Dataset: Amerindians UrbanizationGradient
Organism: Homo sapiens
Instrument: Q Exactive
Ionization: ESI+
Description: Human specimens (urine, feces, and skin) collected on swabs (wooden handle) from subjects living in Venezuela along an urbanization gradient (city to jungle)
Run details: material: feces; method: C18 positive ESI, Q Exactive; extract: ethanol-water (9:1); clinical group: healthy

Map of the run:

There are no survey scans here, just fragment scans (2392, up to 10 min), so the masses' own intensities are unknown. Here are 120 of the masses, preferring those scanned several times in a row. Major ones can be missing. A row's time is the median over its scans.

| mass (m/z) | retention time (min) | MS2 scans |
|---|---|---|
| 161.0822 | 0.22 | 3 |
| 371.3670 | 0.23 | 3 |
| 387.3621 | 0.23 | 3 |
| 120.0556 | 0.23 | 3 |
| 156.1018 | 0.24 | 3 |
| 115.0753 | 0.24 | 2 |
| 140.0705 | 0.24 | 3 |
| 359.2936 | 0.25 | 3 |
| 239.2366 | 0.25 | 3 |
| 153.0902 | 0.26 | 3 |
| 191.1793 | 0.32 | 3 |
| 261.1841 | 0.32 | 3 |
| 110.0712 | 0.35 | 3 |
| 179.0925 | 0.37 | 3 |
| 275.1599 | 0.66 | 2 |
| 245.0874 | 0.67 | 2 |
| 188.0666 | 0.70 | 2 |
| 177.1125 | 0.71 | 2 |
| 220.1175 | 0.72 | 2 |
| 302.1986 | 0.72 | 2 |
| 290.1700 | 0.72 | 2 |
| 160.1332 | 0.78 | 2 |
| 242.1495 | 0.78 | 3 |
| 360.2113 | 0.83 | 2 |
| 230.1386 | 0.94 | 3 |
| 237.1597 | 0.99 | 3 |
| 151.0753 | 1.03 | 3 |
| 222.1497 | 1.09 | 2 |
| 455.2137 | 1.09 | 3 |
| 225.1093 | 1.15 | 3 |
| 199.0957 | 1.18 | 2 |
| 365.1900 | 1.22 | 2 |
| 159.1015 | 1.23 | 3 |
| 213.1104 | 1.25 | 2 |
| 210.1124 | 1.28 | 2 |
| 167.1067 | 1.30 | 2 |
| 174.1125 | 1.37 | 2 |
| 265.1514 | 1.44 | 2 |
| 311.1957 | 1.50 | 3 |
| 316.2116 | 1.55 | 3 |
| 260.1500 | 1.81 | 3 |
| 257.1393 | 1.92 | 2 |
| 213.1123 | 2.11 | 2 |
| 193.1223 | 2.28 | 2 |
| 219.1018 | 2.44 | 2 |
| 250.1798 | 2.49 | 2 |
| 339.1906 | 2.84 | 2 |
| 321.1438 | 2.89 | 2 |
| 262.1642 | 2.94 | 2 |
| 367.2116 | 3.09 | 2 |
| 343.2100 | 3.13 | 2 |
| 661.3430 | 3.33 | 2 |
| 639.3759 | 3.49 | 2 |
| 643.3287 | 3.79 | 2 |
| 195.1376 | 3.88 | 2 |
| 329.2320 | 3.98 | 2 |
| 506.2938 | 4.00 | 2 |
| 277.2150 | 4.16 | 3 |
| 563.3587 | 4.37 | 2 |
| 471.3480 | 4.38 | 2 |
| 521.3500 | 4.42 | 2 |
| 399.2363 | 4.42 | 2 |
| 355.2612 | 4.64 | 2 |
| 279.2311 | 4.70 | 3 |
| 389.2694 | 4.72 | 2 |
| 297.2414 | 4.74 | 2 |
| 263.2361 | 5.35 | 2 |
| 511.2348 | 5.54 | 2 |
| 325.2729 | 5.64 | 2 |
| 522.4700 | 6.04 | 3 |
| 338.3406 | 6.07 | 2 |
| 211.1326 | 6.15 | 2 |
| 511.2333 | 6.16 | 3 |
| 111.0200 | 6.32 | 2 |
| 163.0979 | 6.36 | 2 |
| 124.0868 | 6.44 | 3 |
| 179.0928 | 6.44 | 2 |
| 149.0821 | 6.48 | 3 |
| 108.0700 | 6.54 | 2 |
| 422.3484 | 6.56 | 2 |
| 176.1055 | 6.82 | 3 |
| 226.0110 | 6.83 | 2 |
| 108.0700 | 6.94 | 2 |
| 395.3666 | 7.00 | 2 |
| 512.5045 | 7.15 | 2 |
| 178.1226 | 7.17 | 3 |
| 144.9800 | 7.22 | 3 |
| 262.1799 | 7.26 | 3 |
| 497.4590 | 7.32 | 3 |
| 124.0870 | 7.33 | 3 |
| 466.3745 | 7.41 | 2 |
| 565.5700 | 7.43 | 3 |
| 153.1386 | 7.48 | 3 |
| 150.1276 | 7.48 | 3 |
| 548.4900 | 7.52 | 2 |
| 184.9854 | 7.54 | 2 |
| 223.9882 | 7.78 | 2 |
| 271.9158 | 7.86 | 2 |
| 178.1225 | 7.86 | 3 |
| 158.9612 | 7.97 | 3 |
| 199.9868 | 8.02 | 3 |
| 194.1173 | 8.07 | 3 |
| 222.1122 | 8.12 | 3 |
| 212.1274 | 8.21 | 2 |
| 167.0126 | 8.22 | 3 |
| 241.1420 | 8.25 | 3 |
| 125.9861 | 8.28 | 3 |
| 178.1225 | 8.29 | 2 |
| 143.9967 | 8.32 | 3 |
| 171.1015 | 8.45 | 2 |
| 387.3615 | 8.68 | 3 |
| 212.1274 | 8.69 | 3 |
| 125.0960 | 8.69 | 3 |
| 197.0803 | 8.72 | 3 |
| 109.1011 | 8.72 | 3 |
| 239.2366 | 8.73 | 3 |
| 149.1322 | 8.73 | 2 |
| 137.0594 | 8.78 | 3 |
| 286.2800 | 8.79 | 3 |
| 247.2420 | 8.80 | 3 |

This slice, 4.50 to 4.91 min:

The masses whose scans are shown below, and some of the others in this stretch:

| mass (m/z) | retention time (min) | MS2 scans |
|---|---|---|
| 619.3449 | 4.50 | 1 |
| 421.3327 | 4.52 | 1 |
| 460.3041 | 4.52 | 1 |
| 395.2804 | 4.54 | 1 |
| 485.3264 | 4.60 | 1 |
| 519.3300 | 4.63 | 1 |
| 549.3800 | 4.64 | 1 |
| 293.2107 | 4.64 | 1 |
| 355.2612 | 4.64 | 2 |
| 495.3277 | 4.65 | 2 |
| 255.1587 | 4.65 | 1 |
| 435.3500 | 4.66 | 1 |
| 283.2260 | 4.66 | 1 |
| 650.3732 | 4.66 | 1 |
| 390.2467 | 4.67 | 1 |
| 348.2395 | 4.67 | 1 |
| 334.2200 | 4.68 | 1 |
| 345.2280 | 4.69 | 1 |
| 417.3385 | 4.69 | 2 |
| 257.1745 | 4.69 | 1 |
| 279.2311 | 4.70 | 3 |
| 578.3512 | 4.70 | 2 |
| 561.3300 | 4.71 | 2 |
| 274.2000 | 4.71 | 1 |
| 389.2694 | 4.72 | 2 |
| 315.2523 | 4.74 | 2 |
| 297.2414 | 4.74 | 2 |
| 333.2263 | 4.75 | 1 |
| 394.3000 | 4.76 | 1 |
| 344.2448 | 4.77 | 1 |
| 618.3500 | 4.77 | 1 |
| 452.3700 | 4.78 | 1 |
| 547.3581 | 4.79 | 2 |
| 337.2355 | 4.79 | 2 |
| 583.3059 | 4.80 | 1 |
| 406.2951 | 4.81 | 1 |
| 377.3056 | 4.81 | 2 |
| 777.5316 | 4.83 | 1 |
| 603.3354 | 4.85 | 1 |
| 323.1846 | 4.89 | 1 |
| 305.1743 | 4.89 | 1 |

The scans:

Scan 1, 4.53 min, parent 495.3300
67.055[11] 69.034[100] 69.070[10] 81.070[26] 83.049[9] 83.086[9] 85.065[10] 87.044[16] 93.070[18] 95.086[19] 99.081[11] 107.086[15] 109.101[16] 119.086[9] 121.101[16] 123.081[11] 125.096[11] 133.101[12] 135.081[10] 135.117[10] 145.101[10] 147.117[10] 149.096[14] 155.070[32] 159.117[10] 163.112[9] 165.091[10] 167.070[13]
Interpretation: Composition C28H47O7+; not identified further. Another ion of the same compound would help confirm this. Estimated probability 0.91.

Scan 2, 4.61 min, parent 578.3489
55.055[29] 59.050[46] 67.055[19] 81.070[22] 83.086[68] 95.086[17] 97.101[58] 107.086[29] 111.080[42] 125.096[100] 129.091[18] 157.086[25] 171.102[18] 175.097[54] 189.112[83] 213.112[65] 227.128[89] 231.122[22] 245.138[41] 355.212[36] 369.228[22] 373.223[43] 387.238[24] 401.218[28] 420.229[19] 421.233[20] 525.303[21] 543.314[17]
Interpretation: Mass differences fit H2O + NH3 to 543.314. Best ion formula, uncertain: C28H52NO11+.

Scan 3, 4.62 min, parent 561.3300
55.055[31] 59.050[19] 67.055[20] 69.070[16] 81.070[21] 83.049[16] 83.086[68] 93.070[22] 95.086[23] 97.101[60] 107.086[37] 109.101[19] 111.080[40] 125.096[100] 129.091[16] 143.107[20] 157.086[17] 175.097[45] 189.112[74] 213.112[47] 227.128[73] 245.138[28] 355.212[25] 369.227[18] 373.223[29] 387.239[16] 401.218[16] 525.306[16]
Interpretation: Best ion formula, uncertain: C28H49O11+.

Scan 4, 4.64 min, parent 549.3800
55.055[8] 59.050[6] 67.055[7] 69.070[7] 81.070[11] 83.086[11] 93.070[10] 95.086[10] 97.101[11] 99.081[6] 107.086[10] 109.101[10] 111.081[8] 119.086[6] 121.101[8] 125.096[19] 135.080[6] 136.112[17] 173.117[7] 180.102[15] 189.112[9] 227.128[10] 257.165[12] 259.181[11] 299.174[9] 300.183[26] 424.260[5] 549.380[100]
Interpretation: Best ion formula, uncertain: C32H53O7+. Another ion of the same compound would help confirm this. Estimated probability 0.88.

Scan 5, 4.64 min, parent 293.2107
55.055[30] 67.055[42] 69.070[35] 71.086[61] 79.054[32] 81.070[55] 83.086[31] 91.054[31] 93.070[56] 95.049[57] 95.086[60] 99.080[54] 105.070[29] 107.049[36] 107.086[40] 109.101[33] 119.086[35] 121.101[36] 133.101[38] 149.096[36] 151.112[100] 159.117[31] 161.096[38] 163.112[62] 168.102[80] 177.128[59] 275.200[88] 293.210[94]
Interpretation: Composition C18H29O3+; not identified further. Estimated probability 1.00.

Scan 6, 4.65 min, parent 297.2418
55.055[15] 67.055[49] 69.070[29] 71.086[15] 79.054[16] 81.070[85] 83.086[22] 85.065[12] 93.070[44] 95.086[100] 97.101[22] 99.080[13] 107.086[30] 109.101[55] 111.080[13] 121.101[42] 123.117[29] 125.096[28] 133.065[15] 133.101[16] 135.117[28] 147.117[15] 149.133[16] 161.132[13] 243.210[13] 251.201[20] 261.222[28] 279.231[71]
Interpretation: Composition C18H33O3+; not identified further. Estimated probability 1.00.

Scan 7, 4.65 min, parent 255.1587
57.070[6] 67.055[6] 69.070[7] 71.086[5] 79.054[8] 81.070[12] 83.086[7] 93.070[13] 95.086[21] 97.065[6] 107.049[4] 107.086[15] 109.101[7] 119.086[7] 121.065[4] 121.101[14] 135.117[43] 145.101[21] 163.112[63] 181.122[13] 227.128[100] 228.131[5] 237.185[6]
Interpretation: C14H23O4+; most likely C14H22O4 as [M+H]+. No structure assigned. Estimated probability 0.99.

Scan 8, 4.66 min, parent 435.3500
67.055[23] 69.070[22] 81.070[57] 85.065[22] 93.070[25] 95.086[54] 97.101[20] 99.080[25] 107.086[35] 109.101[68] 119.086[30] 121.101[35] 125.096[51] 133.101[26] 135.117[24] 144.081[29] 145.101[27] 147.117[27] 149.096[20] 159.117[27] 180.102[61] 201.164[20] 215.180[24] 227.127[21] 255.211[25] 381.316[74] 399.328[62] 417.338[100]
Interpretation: Composition C27H47O4+; not identified further. Estimated probability 1.00. Class: Steroids and steroid derivatives.

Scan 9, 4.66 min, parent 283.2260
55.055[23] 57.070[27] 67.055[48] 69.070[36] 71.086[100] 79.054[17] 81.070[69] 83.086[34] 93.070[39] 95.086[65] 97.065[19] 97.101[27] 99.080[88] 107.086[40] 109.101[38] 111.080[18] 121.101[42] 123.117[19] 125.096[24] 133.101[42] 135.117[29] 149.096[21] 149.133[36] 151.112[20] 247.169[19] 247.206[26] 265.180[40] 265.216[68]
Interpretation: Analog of FA 18:2;O; mass difference -14.0157, -CH2. Ion C17H31O3+, neutral C17H30O3. Suggests one CH2 fewer (demethylated form or lower homolog). Treat the relationship as a lead only.

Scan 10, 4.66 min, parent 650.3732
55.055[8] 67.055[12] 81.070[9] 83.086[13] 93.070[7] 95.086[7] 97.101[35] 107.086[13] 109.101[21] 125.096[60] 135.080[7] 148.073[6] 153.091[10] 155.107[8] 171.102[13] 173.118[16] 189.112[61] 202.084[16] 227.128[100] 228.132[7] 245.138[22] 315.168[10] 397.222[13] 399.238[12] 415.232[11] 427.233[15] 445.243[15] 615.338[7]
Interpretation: Best ion formula, uncertain: C31H56NO13+.

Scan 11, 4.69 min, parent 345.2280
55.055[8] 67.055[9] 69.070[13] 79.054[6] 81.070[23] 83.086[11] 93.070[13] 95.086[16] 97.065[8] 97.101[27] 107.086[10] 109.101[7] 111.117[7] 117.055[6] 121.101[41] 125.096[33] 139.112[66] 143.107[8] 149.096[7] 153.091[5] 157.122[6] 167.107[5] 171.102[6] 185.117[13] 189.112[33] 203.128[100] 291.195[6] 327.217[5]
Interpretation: Best ion formula, uncertain: C18H33O6+. Another ion of the same compound would help confirm this. Estimated probability 0.83.

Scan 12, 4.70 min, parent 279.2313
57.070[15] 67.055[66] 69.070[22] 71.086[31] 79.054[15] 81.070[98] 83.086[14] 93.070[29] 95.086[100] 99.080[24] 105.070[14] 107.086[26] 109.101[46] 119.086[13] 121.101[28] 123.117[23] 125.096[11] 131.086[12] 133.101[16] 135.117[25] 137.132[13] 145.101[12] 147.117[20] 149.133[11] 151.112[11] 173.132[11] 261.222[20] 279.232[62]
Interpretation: Composition C18H31O2+; not identified further. Estimated probability 1.00. Class: Fatty Acyls.

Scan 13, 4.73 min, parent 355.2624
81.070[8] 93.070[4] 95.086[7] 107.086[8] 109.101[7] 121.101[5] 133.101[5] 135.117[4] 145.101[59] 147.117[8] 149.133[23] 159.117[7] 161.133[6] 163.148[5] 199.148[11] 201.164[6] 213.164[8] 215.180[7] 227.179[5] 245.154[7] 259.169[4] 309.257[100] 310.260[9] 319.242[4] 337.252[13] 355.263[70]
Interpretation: Composition C24H35O2+; not identified further. Estimated probability 1.00. Class: Steroids and steroid derivatives.

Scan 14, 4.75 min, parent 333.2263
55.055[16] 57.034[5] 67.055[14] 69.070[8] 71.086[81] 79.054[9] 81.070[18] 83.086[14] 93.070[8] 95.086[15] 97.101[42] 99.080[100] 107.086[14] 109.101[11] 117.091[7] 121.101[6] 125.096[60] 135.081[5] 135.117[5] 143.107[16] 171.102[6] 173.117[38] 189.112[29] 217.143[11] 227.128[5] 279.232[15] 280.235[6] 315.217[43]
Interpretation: Formula C17H32O6 ([M+H]+), rings plus double bonds: 2. No structure assigned.

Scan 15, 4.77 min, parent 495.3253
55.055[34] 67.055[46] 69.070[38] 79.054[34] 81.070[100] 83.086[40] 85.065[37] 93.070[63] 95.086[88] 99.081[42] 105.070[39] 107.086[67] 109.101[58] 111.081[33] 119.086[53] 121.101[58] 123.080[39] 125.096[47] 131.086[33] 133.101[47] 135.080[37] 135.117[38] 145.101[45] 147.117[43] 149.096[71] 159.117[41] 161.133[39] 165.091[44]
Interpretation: Low-mass fragments fit 109.101 C8H13+, 107.086 C8H11+, 95.086 C7H11+, 93.070 C7H9+, 81.070 C6H9+. Ranked ion formulas (unconfirmed): C35H43O2+ 0.28; C27H47N2O4S+ 0.20. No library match.

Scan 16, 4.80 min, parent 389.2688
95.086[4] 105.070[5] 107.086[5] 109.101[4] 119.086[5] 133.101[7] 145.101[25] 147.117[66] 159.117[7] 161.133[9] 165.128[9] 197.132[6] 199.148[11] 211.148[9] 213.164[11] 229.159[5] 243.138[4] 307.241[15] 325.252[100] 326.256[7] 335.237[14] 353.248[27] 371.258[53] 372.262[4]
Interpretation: Composition C24H37O4+; not identified further. Estimated probability 1.00. Class: Steroids and steroid derivatives.

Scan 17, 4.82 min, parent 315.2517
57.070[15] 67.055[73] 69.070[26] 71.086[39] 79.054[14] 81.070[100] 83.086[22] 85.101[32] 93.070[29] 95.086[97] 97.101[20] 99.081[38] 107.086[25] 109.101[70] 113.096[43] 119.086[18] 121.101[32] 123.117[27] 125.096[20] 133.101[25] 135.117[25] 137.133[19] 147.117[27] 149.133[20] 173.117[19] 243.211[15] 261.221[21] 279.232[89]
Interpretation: Mass differences fit 2 H2O to 279.232, 3 H2O to 261.221. C18H35O4+; most likely C18H34O4 as [M+H]+. No structure assigned. Estimated probability 0.92. Class: Fatty Acyls.

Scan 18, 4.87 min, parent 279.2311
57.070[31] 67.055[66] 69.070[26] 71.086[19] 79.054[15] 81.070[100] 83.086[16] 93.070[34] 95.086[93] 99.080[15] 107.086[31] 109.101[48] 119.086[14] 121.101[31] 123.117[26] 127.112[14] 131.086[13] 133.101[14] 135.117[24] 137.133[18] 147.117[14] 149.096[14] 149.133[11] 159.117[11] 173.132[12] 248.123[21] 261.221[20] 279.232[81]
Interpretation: Appears at about the same time as scan 17, and together they fit one molecule, C18H34O4, as [M+H]+ there and [M+H-2H2O]+ here. The ion is then C18H31O2+.

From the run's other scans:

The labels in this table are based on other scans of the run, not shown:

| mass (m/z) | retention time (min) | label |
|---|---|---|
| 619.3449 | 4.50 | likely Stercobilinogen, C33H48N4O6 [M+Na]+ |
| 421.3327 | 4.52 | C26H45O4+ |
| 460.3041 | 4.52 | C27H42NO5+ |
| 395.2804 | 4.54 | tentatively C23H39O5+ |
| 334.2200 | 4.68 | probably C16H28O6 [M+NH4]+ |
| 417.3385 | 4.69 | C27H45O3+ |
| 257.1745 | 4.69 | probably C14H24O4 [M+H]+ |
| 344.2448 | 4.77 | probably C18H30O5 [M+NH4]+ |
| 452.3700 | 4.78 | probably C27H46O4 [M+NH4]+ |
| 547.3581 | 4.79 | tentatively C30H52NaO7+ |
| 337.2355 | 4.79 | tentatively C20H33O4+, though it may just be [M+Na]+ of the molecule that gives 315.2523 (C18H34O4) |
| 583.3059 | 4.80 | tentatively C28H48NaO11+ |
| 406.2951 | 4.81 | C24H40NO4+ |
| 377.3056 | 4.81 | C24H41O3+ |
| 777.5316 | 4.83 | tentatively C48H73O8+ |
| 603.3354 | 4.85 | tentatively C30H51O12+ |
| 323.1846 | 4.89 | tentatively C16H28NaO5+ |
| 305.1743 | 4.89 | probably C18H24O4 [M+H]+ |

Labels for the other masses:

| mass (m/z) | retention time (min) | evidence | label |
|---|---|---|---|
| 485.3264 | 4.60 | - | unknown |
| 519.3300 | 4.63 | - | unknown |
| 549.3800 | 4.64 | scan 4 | tentatively C32H53O7+ |
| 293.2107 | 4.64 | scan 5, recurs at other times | C18H29O3+ (perhaps background, or a peak's tail) |
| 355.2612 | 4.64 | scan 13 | C24H35O2+ |
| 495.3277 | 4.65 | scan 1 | probably C28H47O7+ |
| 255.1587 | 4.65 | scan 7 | probably C14H22O4 [M+H]+ |
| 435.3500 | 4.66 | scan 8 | C27H47O4+ |
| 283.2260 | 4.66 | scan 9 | C17H31O3+ |
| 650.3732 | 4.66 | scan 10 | tentatively C31H56NO13+ |
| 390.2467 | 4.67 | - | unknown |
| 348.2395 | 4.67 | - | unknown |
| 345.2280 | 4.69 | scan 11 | tentatively C18H33O6+ |
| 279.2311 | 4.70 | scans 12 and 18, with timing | probably [M+H-2H2O]+ of the molecule that gives 315.2523 (C18H34O4) |
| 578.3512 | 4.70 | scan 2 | tentatively C28H52NO11+ |
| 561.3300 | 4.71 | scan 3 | tentatively C28H49O11+ |
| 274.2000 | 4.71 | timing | probably [M+NH4]+ of the molecule that gives 257.1745 (C14H24O4) |
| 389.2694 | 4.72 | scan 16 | C24H37O4+ |
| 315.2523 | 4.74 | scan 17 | probably C18H34O4 [M+H]+ |
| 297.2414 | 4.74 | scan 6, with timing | probably [M+H-H2O]+ of the molecule that gives 315.2523 (C18H34O4) |
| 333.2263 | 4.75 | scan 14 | probably C17H32O6 [M+H]+ |
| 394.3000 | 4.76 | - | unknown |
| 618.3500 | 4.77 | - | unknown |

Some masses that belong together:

- At 4.69 min, 2 masses probably come from one molecule, C14H24O4: 257.1745 [M+H]+ and 274.2000 [M+NH4]+.
- At 4.74 min, 3 masses probably come from one molecule, C18H34O4: 315.2523 [M+H]+, 297.2414 [M+H-H2O]+ and 279.2311 [M+H-2H2O]+.